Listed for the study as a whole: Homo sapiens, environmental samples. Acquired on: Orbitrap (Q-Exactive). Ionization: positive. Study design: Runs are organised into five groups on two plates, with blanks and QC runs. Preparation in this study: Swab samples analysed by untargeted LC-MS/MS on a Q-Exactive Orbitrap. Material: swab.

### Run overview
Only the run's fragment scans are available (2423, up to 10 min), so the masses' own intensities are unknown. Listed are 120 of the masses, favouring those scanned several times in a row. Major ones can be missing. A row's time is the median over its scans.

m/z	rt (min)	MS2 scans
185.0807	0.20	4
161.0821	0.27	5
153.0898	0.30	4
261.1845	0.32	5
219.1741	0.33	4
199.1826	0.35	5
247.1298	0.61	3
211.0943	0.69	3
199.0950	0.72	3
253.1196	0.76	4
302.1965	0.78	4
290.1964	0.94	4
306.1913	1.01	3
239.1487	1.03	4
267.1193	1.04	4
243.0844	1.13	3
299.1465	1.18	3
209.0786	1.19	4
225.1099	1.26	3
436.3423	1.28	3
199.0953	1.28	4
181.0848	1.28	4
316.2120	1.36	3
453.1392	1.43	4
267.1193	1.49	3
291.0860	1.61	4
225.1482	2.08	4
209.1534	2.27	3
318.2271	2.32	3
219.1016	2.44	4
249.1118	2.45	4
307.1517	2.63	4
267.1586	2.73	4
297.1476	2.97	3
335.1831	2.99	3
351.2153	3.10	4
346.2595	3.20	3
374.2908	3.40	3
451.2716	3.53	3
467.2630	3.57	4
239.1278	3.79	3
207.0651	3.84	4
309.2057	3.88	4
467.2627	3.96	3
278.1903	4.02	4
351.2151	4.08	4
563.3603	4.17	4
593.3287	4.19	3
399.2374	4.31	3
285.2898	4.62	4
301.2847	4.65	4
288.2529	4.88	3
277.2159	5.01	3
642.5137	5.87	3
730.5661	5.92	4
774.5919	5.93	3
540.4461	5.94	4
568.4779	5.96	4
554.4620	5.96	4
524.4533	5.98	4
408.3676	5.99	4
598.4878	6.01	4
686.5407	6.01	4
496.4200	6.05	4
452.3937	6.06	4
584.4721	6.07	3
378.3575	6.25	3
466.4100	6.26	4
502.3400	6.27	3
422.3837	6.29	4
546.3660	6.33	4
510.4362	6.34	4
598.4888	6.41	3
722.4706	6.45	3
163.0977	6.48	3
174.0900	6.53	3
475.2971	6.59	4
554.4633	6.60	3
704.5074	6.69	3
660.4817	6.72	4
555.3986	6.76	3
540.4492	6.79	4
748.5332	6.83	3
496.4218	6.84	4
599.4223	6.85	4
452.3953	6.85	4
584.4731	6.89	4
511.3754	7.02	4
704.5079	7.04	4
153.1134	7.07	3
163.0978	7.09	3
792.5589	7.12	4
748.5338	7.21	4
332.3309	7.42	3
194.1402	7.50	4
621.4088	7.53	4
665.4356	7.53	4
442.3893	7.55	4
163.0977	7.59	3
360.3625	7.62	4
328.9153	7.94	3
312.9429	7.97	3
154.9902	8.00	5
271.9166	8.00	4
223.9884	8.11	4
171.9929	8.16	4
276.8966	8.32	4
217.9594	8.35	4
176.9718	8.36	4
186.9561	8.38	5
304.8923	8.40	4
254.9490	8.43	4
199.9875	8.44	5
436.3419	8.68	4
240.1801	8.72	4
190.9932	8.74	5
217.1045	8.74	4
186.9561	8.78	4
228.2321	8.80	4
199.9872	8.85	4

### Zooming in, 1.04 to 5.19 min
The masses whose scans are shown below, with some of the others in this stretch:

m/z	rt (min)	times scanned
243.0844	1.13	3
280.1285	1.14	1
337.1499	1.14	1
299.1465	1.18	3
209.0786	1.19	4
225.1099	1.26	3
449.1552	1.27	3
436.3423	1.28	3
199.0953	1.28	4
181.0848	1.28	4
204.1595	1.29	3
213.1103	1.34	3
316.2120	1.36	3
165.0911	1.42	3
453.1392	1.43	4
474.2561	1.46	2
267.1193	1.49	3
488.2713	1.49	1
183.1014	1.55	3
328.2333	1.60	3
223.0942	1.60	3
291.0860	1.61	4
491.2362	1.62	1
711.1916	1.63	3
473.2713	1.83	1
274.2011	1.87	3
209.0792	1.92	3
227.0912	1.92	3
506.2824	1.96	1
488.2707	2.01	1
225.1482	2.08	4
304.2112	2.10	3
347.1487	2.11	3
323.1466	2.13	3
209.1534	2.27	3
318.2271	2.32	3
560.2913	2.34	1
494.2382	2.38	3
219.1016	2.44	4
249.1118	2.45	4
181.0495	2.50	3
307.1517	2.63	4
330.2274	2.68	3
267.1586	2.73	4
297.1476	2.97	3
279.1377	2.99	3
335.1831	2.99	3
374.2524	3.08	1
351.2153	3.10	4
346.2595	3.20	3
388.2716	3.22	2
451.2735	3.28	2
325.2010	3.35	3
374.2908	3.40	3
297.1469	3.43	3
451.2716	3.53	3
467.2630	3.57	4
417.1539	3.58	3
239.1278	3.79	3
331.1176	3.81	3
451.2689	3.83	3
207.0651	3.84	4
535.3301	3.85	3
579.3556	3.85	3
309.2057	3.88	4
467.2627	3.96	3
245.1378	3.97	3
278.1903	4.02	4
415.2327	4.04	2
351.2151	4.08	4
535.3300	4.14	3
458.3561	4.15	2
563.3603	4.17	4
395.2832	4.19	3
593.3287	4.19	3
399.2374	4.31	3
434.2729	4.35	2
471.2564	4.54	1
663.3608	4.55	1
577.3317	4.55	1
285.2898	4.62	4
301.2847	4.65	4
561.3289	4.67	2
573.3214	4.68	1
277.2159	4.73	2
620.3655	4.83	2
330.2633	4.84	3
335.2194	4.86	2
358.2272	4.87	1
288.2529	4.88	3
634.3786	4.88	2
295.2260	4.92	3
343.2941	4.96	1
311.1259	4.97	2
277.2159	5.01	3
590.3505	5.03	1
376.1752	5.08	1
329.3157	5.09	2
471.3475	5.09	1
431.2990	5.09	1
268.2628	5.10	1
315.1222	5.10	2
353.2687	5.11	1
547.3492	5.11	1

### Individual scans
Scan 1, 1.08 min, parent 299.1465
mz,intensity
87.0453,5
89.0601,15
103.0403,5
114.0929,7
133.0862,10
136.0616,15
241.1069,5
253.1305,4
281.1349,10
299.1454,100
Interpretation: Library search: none. No confident formula. By mass alone: 89.0601 C4H9O2+. Commonly read as 89.0601 (polyethylene glycol unit), though other structures fit.

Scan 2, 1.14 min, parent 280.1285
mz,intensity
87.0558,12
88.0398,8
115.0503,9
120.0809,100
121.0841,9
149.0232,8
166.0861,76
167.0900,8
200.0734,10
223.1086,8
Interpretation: [M+H]+ of C13H17N3O4; probably Gly-Gly-Phe, NCC(=O)NCC(=O)NC(Cc1ccccc1)C(=O)O or a near isomer.
Annotated peaks: 87.0558 C3H7N2O+ (loss of C10H11NO3); 88.0398 C3H6NO2+ (loss of C10H12N2O2); 115.0503 C4H7N2O2+ (loss of C9H11NO2); 120.0809 C8H10N+ (loss of C5H8N2O4); 149.0232 C8H5O3+ (loss of C5H13N3O); 166.0861 C9H12NO2+ (loss of C4H6N2O2); 223.1086 C11H15N2O3+ (loss of C2H3NO)

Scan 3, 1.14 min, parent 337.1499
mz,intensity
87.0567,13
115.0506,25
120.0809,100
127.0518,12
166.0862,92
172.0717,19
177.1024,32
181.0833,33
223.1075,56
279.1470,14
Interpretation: Ion C15H21N4O5+, likely [M+H]+ of C15H20N4O5; structure open.
Annotated peaks: 115.0506 C4H7N2O2+; 120.0809 C8H10N+; 166.0862 C9H12NO2+ (loss of C6H9N3O3); 172.0717 C6H10N3O3+ (loss of C9H11NO2); 177.1024 C10H13N2O+ (loss of C5H8N2O4); 223.1075 C11H15N2O3+ (loss of C4H6N2O2)
Chance of each structure for C15H20N4O5 [M+H]+: 0.20 NCC(=O)NCC(=O)NCC(=O)NC(Cc1ccccc1)C(=O)O (in silico); 0.80 other

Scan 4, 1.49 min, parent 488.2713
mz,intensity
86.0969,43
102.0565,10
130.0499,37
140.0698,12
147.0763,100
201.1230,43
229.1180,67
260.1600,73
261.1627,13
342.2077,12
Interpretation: Ion C21H38N5O8+, likely [M+H]+ of C21H37N5O8; structure open.
Annotated peaks: 86.0969 C5H12N+; 130.0499 C5H8NO3+; 140.0698 C7H10NO2+; 147.0763 C5H11N2O3+; 201.1230 C9H17N2O3+; 229.1180 C10H17N2O4+; 260.1600 C11H22N3O4+

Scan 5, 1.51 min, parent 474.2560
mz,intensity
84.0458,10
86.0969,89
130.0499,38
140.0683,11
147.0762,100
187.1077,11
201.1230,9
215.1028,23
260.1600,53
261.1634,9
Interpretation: Ion C20H36N5O8+, likely [M+H]+ of C20H35N5O8; structure open.
Annotated peaks: 86.0969 C5H12N+; 130.0499 C5H8NO3+; 147.0762 C5H11N2O3+; 187.1077 C8H15N2O3+; 201.1230 C9H17N2O3+; 215.1028 C9H15N2O4+; 260.1600 C11H22N3O4+

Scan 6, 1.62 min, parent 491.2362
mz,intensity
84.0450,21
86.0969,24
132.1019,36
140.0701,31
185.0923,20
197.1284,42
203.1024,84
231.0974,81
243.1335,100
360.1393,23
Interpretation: Ion C20H35N4O10+, likely [M+H]+ of C20H34N4O10; structure open. Class: Polypeptides.
Annotated peaks: 84.0450 C4H6NO+; 86.0969 C5H12N+; 132.1019 C6H14NO2+; 140.0701 C7H10NO2+; 185.0923 C8H13N2O3+; 197.1284 C10H17N2O2+; 203.1024 C8H15N2O4+; 231.0974 C9H15N2O5+; 243.1335 C11H19N2O4+; 360.1393 C14H22N3O8+ (loss of C6H13NO2)
Chance of each structure for C20H34N4O10 [M+H]+: 0.09 CC(C)CC(NC(=O)C(CCC(=O)O)NC(=O)C(CCC(=O)O)NC(=O)C(N)C(C)O)C(=O)O (in silico); 0.03 CCC(C)C(NC(=O)C(CCC(=O)O)NC(=O)C(CCC(=O)O)NC(=O)C(N)C(C)O)C(=O)O (in silico); 0.88 other

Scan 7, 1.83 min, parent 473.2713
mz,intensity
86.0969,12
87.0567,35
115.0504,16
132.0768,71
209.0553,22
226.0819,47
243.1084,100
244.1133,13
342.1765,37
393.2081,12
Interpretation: Ion C20H37N6O7+, likely [M+H]+ of C20H36N6O7; structure open.
Annotated peaks: 86.0969 C5H12N+; 115.0504 C4H7N2O2+; 132.0768 C4H10N3O2+; 209.0553 C9H9N2O4+; 226.0819 C9H12N3O4+; 243.1084 C9H15N4O4+; 342.1765 C14H24N5O5+ (loss of C6H13NO2); 393.2081 C14H29N6O7+ (loss of C6H8)

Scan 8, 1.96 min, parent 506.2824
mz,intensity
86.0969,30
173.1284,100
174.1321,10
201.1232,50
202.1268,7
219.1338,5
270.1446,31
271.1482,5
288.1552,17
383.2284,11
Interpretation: Ion C21H40N5O9+, likely [M+H]+ of C21H39N5O9; structure open.
Annotated peaks: 86.0969 C5H12N+; 173.1284 C8H17N2O2+; 201.1232 C9H17N2O3+; 219.1338 C9H19N2O4+; 270.1446 C12H20N3O4+; 288.1552 C12H22N3O5+

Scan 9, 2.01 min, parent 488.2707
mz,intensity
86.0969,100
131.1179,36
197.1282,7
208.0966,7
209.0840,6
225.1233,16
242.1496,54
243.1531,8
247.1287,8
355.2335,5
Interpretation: Ion C21H38N5O8+, likely [M+H]+ of C21H37N5O8; structure open.
Annotated peaks: 86.0969 C5H12N+; 131.1179 C6H15N2O+; 197.1282 C10H17N2O2+; 208.0966 C11H14NO3+; 225.1233 C11H17N2O3+; 242.1496 C11H20N3O3+; 247.1287 C10H19N2O5+

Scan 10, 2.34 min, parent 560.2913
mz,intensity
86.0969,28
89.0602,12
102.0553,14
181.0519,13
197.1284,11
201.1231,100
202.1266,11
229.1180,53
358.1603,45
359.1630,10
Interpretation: Ion C24H42N5O10+, likely [M+H]+ of C24H41N5O10; structure open.
Annotated peaks: 86.0969 C5H12N+; 89.0602 C4H9O2+; 102.0553 C4H8NO2+; 181.0519 C12H7NO+•; 197.1284 C10H17N2O2+; 201.1231 C9H17N2O3+; 229.1180 C10H17N2O4+; 358.1603 C15H24N3O7+

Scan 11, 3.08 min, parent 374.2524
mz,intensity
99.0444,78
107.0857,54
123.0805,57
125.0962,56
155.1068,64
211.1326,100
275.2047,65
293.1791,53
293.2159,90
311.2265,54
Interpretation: The ion is C19H36NO6+.
Annotated peaks: 99.0444 C5H7O2+; 107.0857 C8H11+; 123.0805 C8H11O+; 125.0962 C8H13O+; 155.1068 C9H15O2+; 211.1326 C12H19O3+ (loss of C7H17NO3)

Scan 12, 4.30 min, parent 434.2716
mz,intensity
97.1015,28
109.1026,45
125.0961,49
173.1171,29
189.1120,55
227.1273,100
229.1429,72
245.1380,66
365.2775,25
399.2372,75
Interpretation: The ion is C21H40NO8+.
Annotated peaks: 97.1015 C7H13+; 125.0961 C8H13O+; 173.1171 C9H17O3+; 189.1120 C9H17O4+; 227.1273 C12H19O4+; 229.1429 C12H21O4+; 245.1380 C12H21O5+ (loss of C9H19NO3); 399.2372 C21H35O7+ (loss of H2O + NH3)

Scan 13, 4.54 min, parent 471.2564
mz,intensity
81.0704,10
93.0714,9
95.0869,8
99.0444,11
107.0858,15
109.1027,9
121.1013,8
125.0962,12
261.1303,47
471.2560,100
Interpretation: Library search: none. No confident formula. By mass alone: 125.0962 C8H13O+, 121.1013 C9H13+, 107.0858 C8H11+, 99.0444 C5H7O2+, 81.0704 C6H9+.

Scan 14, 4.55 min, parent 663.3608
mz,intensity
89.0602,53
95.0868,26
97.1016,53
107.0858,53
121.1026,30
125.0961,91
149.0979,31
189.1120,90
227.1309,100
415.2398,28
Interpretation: Ion formula probably C32H55O14+. A better scan would help confirm this.

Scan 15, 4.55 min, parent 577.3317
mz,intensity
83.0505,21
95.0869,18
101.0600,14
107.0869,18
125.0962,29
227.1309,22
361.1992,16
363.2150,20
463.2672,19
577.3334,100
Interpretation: Ion formula probably C30H50NaO9+. This ion alone may not settle the call.

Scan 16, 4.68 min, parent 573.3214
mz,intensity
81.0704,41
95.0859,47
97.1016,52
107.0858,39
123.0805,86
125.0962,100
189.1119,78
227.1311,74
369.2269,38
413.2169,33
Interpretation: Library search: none. Candidate ion formulas, none certain: C28H49N2O8S+ 0.24. By mass alone: 125.0962 C8H13O+, 123.0805 C8H11O+, 107.0858 C8H11+, 97.1016 C7H13+, 95.0859 C7H11+, 81.0704 C6H9+.

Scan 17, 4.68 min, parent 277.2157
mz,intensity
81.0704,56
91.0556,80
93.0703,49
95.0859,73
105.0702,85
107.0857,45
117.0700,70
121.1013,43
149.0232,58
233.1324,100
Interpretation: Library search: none. No confident formula. By mass alone: 121.1013 C9H13+, 117.0700 C9H9+, 107.0857 C8H11+, 105.0702 C8H9+, 95.0859 C7H11+, 93.0703 C7H9+, 81.0704 C6H9+.

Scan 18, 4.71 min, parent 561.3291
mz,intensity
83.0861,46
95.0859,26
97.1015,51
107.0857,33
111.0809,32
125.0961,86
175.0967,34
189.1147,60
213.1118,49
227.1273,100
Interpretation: Ion formula probably C28H49O11+.
Annotated peaks: 83.0861 C6H11+; 95.0859 C7H11+; 97.1015 C7H13+; 107.0857 C8H11+; 111.0809 C7H11O+; 125.0961 C8H13O+; 175.0967 C8H15O4+; 213.1118 C11H17O4+; 227.1273 C12H19O4+

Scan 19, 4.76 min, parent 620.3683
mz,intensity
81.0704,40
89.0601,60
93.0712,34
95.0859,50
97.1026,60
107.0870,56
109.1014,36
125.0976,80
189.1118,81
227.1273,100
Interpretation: Ion formula probably C36H50N3O6+. This ion alone may not settle the call.

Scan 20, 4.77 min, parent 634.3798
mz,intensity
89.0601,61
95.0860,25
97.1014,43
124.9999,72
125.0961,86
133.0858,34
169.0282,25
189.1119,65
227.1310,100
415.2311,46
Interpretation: Ion formula probably C31H56NO12+. A better scan would help confirm this.
Annotated peaks: 89.0601 C4H9O2+; 95.0860 C7H11+; 97.1014 C7H13+; 125.0961 C8H13O+; 189.1119 C9H17O4+; 227.1310 C15H17NO+•; 415.2311 C21H35O8+

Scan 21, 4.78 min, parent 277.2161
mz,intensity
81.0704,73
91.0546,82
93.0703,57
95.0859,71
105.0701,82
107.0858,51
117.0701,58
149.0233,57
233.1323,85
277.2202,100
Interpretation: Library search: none. No confident formula. By mass alone: 117.0701 C9H9+, 107.0858 C8H11+, 105.0701 C8H9+, 95.0859 C7H11+, 93.0703 C7H9+, 91.0546 C7H7+, 81.0704 C6H9+. Commonly read as 91.0546 (benzyl or tropylium), though other structures fit.

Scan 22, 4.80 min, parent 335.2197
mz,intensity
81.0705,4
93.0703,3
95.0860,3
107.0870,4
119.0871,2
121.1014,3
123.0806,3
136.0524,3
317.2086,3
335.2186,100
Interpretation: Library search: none. No confident formula. Neutral losses: H2O to 317.2086. By mass alone: 123.0806 C8H11O+, 121.1014 C9H13+, 95.0860 C7H11+, 93.0703 C7H9+, 81.0705 C6H9+.

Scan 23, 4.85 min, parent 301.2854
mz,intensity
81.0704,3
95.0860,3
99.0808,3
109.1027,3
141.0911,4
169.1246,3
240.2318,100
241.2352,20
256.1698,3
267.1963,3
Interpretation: Ion C17H37N2O2+, likely [M+H]+ of C17H36N2O2; structure open. A better scan would help confirm this.
Annotated peaks: 240.2318 C15H30NO+ (loss of C2H7NO)

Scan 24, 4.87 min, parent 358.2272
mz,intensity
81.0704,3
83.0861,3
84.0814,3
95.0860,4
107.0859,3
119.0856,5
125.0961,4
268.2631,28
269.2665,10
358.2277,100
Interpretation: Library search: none. No confident formula. By mass alone: 125.0961 C8H13O+, 119.0856 C9H11+, 107.0859 C8H11+, 95.0860 C7H11+, 84.0814 C5H10N+, 83.0861 C6H11+, 81.0704 C6H9+.

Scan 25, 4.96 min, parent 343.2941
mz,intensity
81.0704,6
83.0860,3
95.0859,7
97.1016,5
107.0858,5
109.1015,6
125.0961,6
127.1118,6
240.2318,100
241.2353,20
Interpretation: C19H38N2O3, [M+H]+: Lauramidopropyl betaine or an isomer (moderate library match). CCCCCCCCCCCC(=O)NCCC[N+](C)(C)CC(=O)[O-] The spectrum does not place double bonds or branches.
Annotated peaks: 81.0704 C6H9+; 83.0860 C6H11+; 95.0859 C7H11+; 109.1015 C8H13+; 240.2318 C15H30NO+ (loss of C4H9NO2)

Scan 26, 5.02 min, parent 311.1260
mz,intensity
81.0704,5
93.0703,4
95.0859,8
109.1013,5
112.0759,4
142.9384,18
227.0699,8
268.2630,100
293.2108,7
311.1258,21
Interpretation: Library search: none. No confident formula. By mass alone: 109.1013 C8H13+, 95.0859 C7H11+, 81.0704 C6H9+.

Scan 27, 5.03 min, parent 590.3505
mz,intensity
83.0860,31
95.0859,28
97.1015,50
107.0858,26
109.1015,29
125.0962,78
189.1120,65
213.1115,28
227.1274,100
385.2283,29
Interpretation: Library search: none. No confident formula. By mass alone: 125.0962 C8H13O+, 109.1015 C8H13+, 107.0858 C8H11+, 97.1015 C7H13+, 95.0859 C7H11+, 83.0860 C6H11+.

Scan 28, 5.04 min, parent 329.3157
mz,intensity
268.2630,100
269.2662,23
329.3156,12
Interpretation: [M+H]+ of C19H40N2O2; probably N,N-dimethyl-3-(tetradecanoylamino)propan-1-amine oxide, CCCCCCCCCCCCCC(=O)NCCC[N+](C)(C)[O-] or a near isomer.
Annotated peaks: 268.2630 C17H34NO+ (loss of C2H7NO); 329.3156 C19H41N2O2+ precursor

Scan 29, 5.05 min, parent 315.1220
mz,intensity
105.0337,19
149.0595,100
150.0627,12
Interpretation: [M+H]+ of C18H18O5; probably Diethylene glycol dibenzoate, O=C(OCCOCCOC(=O)c1ccccc1)c1ccccc1 or a near isomer.
Annotated peaks: 105.0337 C7H5O+; 149.0595 C9H9O2+ (loss of C9H10O3)
Chance of each structure for C18H18O5 [M+H]+: 0.42 Diethylene glycol dibenzoate, O=C(OCCOCCOC(=O)c1ccccc1)c1ccccc1; 0.58 other

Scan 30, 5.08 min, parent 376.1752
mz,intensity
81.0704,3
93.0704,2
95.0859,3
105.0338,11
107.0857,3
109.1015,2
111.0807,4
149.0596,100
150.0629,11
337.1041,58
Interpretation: Likely Triethylene glycol dibenzoate, O=C(OCCOCCOCCOC(=O)c1ccccc1)c1ccccc1 (C20H22O6, [M+NH4]+).
Annotated peaks: 105.0338 C7H5O+ benzoyl; 149.0596 C9H9O2+ (*CCOC(=O)c1ccccc1)
Chance of each structure for C20H22O6 [M+NH4]+: 0.88 Triethylene glycol dibenzoate, O=C(OCCOCCOCCOC(=O)c1ccccc1)c1ccccc1; 0.12 other

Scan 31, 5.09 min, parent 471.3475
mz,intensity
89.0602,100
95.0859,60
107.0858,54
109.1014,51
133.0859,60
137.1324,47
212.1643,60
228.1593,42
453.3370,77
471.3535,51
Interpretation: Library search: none. No confident formula. Neutral losses: H2O to 453.3370. By mass alone: 137.1324 C10H17+, 109.1014 C8H13+, 107.0858 C8H11+, 95.0859 C7H11+, 89.0602 C4H9O2+. Commonly read as 89.0602 (polyethylene glycol unit), though other structures fit.

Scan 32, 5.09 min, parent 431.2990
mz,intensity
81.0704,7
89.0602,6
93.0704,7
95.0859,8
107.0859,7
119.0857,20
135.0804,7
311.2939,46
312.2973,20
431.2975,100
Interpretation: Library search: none. No confident formula. By mass alone: 119.0857 C9H11+, 107.0859 C8H11+, 95.0859 C7H11+, 93.0704 C7H9+, 89.0602 C4H9O2+, 81.0704 C6H9+.

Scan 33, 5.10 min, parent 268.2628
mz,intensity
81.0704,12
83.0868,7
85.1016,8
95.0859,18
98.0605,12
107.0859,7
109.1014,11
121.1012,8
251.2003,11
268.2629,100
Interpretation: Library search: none. Candidate ion formulas, none certain: C17H34NO+ 0.38. By mass alone: 109.1014 C8H13+, 98.0605 C5H8NO+, 95.0859 C7H11+, 85.1016 C6H13+, 81.0704 C6H9+.

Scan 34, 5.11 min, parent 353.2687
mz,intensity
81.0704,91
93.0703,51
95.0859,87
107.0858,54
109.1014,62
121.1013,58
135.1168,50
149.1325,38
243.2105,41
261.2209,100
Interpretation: A weak lead: MG 18:3, C21H36O4, [M+H]+.
Annotated peaks: 81.0704 C6H9+; 93.0703 C7H9+; 95.0859 C7H11+; 107.0858 C8H11+; 109.1014 C8H13+; 121.1013 C9H13+; 135.1168 C10H15+; 149.1325 C11H17+; 243.2105 C18H27+; 261.2209 C18H29O+ (loss of C3H8O3)

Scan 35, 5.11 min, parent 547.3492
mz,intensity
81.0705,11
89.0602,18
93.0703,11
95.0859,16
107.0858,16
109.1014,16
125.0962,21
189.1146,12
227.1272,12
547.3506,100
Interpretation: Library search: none. Candidate ion formulas, none certain: C28H51O10+ 0.22; C29H47N4O6+ 0.09. By mass alone: 125.0962 C8H13O+, 109.1014 C8H13+, 107.0858 C8H11+, 95.0859 C7H11+, 93.0703 C7H9+, 89.0602 C4H9O2+, 81.0705 C6H9+. Commonly read as 89.0602 (polyethylene glycol unit), though other structures fit.

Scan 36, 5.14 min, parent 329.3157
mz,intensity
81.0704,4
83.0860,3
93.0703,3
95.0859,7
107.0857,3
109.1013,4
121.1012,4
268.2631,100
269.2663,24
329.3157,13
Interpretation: [M+H]+ of C19H40N2O2; probably N,N-dimethyl-3-(tetradecanoylamino)propan-1-amine oxide, CCCCCCCCCCCCCC(=O)NCCC[N+](C)(C)[O-] or a near isomer.
Annotated peaks: 81.0704 C6H9+; 95.0859 C7H11+; 109.1013 C8H13+; 121.1012 C9H13+; 268.2631 C17H34NO+ (loss of C2H7NO); 329.3157 C19H41N2O2+ precursor

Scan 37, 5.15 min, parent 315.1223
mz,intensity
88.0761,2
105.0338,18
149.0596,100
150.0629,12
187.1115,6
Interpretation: [M+H]+ of C18H18O5; probably Diethylene glycol dibenzoate, O=C(OCCOCCOC(=O)c1ccccc1)c1ccccc1 or a near isomer.
Annotated peaks: 105.0338 C7H5O+; 149.0596 C9H9O2+ (loss of C9H10O3); 187.1115 C13H15O+ (loss of C5H4O4)
Chance of each structure for C18H18O5 [M+H]+: 0.42 Diethylene glycol dibenzoate, O=C(OCCOCCOC(=O)c1ccccc1)c1ccccc1; 0.58 other

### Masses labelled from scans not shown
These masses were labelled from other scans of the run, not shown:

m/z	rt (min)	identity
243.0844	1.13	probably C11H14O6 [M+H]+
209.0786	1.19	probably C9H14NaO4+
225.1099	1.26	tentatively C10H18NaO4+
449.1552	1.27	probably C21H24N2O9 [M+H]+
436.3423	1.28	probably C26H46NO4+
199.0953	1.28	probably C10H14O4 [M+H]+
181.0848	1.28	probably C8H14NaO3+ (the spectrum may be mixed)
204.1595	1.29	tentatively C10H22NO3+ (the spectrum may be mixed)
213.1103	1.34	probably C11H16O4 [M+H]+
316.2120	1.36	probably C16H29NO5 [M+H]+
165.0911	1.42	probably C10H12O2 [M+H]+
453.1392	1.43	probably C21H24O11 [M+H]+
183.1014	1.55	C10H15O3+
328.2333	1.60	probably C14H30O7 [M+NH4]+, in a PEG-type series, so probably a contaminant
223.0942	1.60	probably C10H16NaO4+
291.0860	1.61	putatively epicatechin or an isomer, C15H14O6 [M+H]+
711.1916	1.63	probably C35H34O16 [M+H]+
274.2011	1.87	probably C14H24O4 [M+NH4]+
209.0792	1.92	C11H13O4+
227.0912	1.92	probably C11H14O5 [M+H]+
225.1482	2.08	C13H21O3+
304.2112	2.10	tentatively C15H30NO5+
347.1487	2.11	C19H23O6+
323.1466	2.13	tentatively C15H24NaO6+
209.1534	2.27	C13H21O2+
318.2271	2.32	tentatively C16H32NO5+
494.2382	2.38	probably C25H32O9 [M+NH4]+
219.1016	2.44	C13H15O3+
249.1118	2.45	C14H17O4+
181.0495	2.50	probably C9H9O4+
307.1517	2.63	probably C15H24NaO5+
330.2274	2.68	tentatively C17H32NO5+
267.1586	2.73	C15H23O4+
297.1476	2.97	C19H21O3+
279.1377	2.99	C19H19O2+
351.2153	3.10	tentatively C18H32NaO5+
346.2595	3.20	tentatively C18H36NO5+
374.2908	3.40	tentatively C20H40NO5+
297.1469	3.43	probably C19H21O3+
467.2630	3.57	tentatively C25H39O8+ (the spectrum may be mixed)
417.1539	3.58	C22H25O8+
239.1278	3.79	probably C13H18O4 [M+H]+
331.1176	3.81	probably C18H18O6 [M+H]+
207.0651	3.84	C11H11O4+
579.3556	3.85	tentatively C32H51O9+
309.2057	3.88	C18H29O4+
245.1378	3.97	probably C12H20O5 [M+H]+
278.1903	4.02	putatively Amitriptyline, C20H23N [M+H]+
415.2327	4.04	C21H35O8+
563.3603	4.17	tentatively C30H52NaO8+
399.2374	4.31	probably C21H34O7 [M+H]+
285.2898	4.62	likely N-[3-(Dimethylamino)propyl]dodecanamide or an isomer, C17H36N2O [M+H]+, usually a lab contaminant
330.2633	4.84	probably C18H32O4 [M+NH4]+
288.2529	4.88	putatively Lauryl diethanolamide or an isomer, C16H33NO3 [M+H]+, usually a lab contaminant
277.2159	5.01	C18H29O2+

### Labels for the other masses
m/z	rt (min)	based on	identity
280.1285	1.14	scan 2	likely Gly-Gly-Phe or an isomer, C13H17N3O4 [M+H]+
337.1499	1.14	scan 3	probably C15H20N4O5 [M+H]+
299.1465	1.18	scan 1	not assigned
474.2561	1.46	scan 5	probably C20H35N5O8 [M+H]+
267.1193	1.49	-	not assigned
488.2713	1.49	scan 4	probably C21H37N5O8 [M+H]+
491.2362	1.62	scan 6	probably C20H34N4O10 [M+H]+
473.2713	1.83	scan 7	probably C20H36N6O7 [M+H]+
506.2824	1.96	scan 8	probably C21H39N5O9 [M+H]+
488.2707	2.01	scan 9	probably C21H37N5O8 [M+H]+
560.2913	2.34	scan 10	probably C24H41N5O10 [M+H]+
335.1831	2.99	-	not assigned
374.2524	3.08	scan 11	C19H36NO6+
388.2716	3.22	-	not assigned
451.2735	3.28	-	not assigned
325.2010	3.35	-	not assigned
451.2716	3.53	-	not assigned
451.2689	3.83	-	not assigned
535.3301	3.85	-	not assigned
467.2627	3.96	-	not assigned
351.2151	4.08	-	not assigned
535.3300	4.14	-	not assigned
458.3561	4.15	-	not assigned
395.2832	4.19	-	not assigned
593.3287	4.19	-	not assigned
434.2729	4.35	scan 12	C21H40NO8+
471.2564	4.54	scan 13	not assigned
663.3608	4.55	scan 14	tentatively C32H55O14+
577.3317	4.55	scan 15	tentatively C30H50NaO9+
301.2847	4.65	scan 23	probably C17H36N2O2 [M+H]+
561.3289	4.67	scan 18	tentatively C28H49O11+
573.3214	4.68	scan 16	not assigned
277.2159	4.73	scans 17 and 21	not assigned
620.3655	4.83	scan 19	tentatively C36H50N3O6+
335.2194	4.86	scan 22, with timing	probably [M+Na]+ of the molecule that gives 330.2633 (C18H32O4)
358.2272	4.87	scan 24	not assigned
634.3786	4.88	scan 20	tentatively C31H56NO12+
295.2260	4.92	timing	probably [M+H-H2O]+ of the molecule that gives 330.2633 (C18H32O4)
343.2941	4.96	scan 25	tentatively Lauramidopropyl betaine or an isomer, C19H38N2O3 [M+H]+, usually a lab contaminant
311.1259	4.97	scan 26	not assigned
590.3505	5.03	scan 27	not assigned
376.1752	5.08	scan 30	likely Triethylene glycol dibenzoate, C20H22O6 [M+NH4]+, usually a lab contaminant
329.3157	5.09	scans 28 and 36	likely N,N-dimethyl-3-(tetradecanoylamino)propan-1-amine oxide or an isomer, C19H40N2O2 [M+H]+, usually a lab contaminant
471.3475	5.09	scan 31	not assigned
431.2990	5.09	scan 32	not assigned
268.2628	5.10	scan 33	not assigned
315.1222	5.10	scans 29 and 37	likely Diethylene glycol dibenzoate or an isomer, C18H18O5 [M+H]+, usually a lab contaminant
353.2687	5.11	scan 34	tentatively MG 18:3, C21H36O4 [M+H]+
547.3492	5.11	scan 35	not assigned

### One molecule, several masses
- At 4.84 min, 3 masses probably come from one molecule, C18H32O4: 330.2633 [M+NH4]+, 335.2194 [M+Na]+ and 295.2260 [M+H-H2O]+.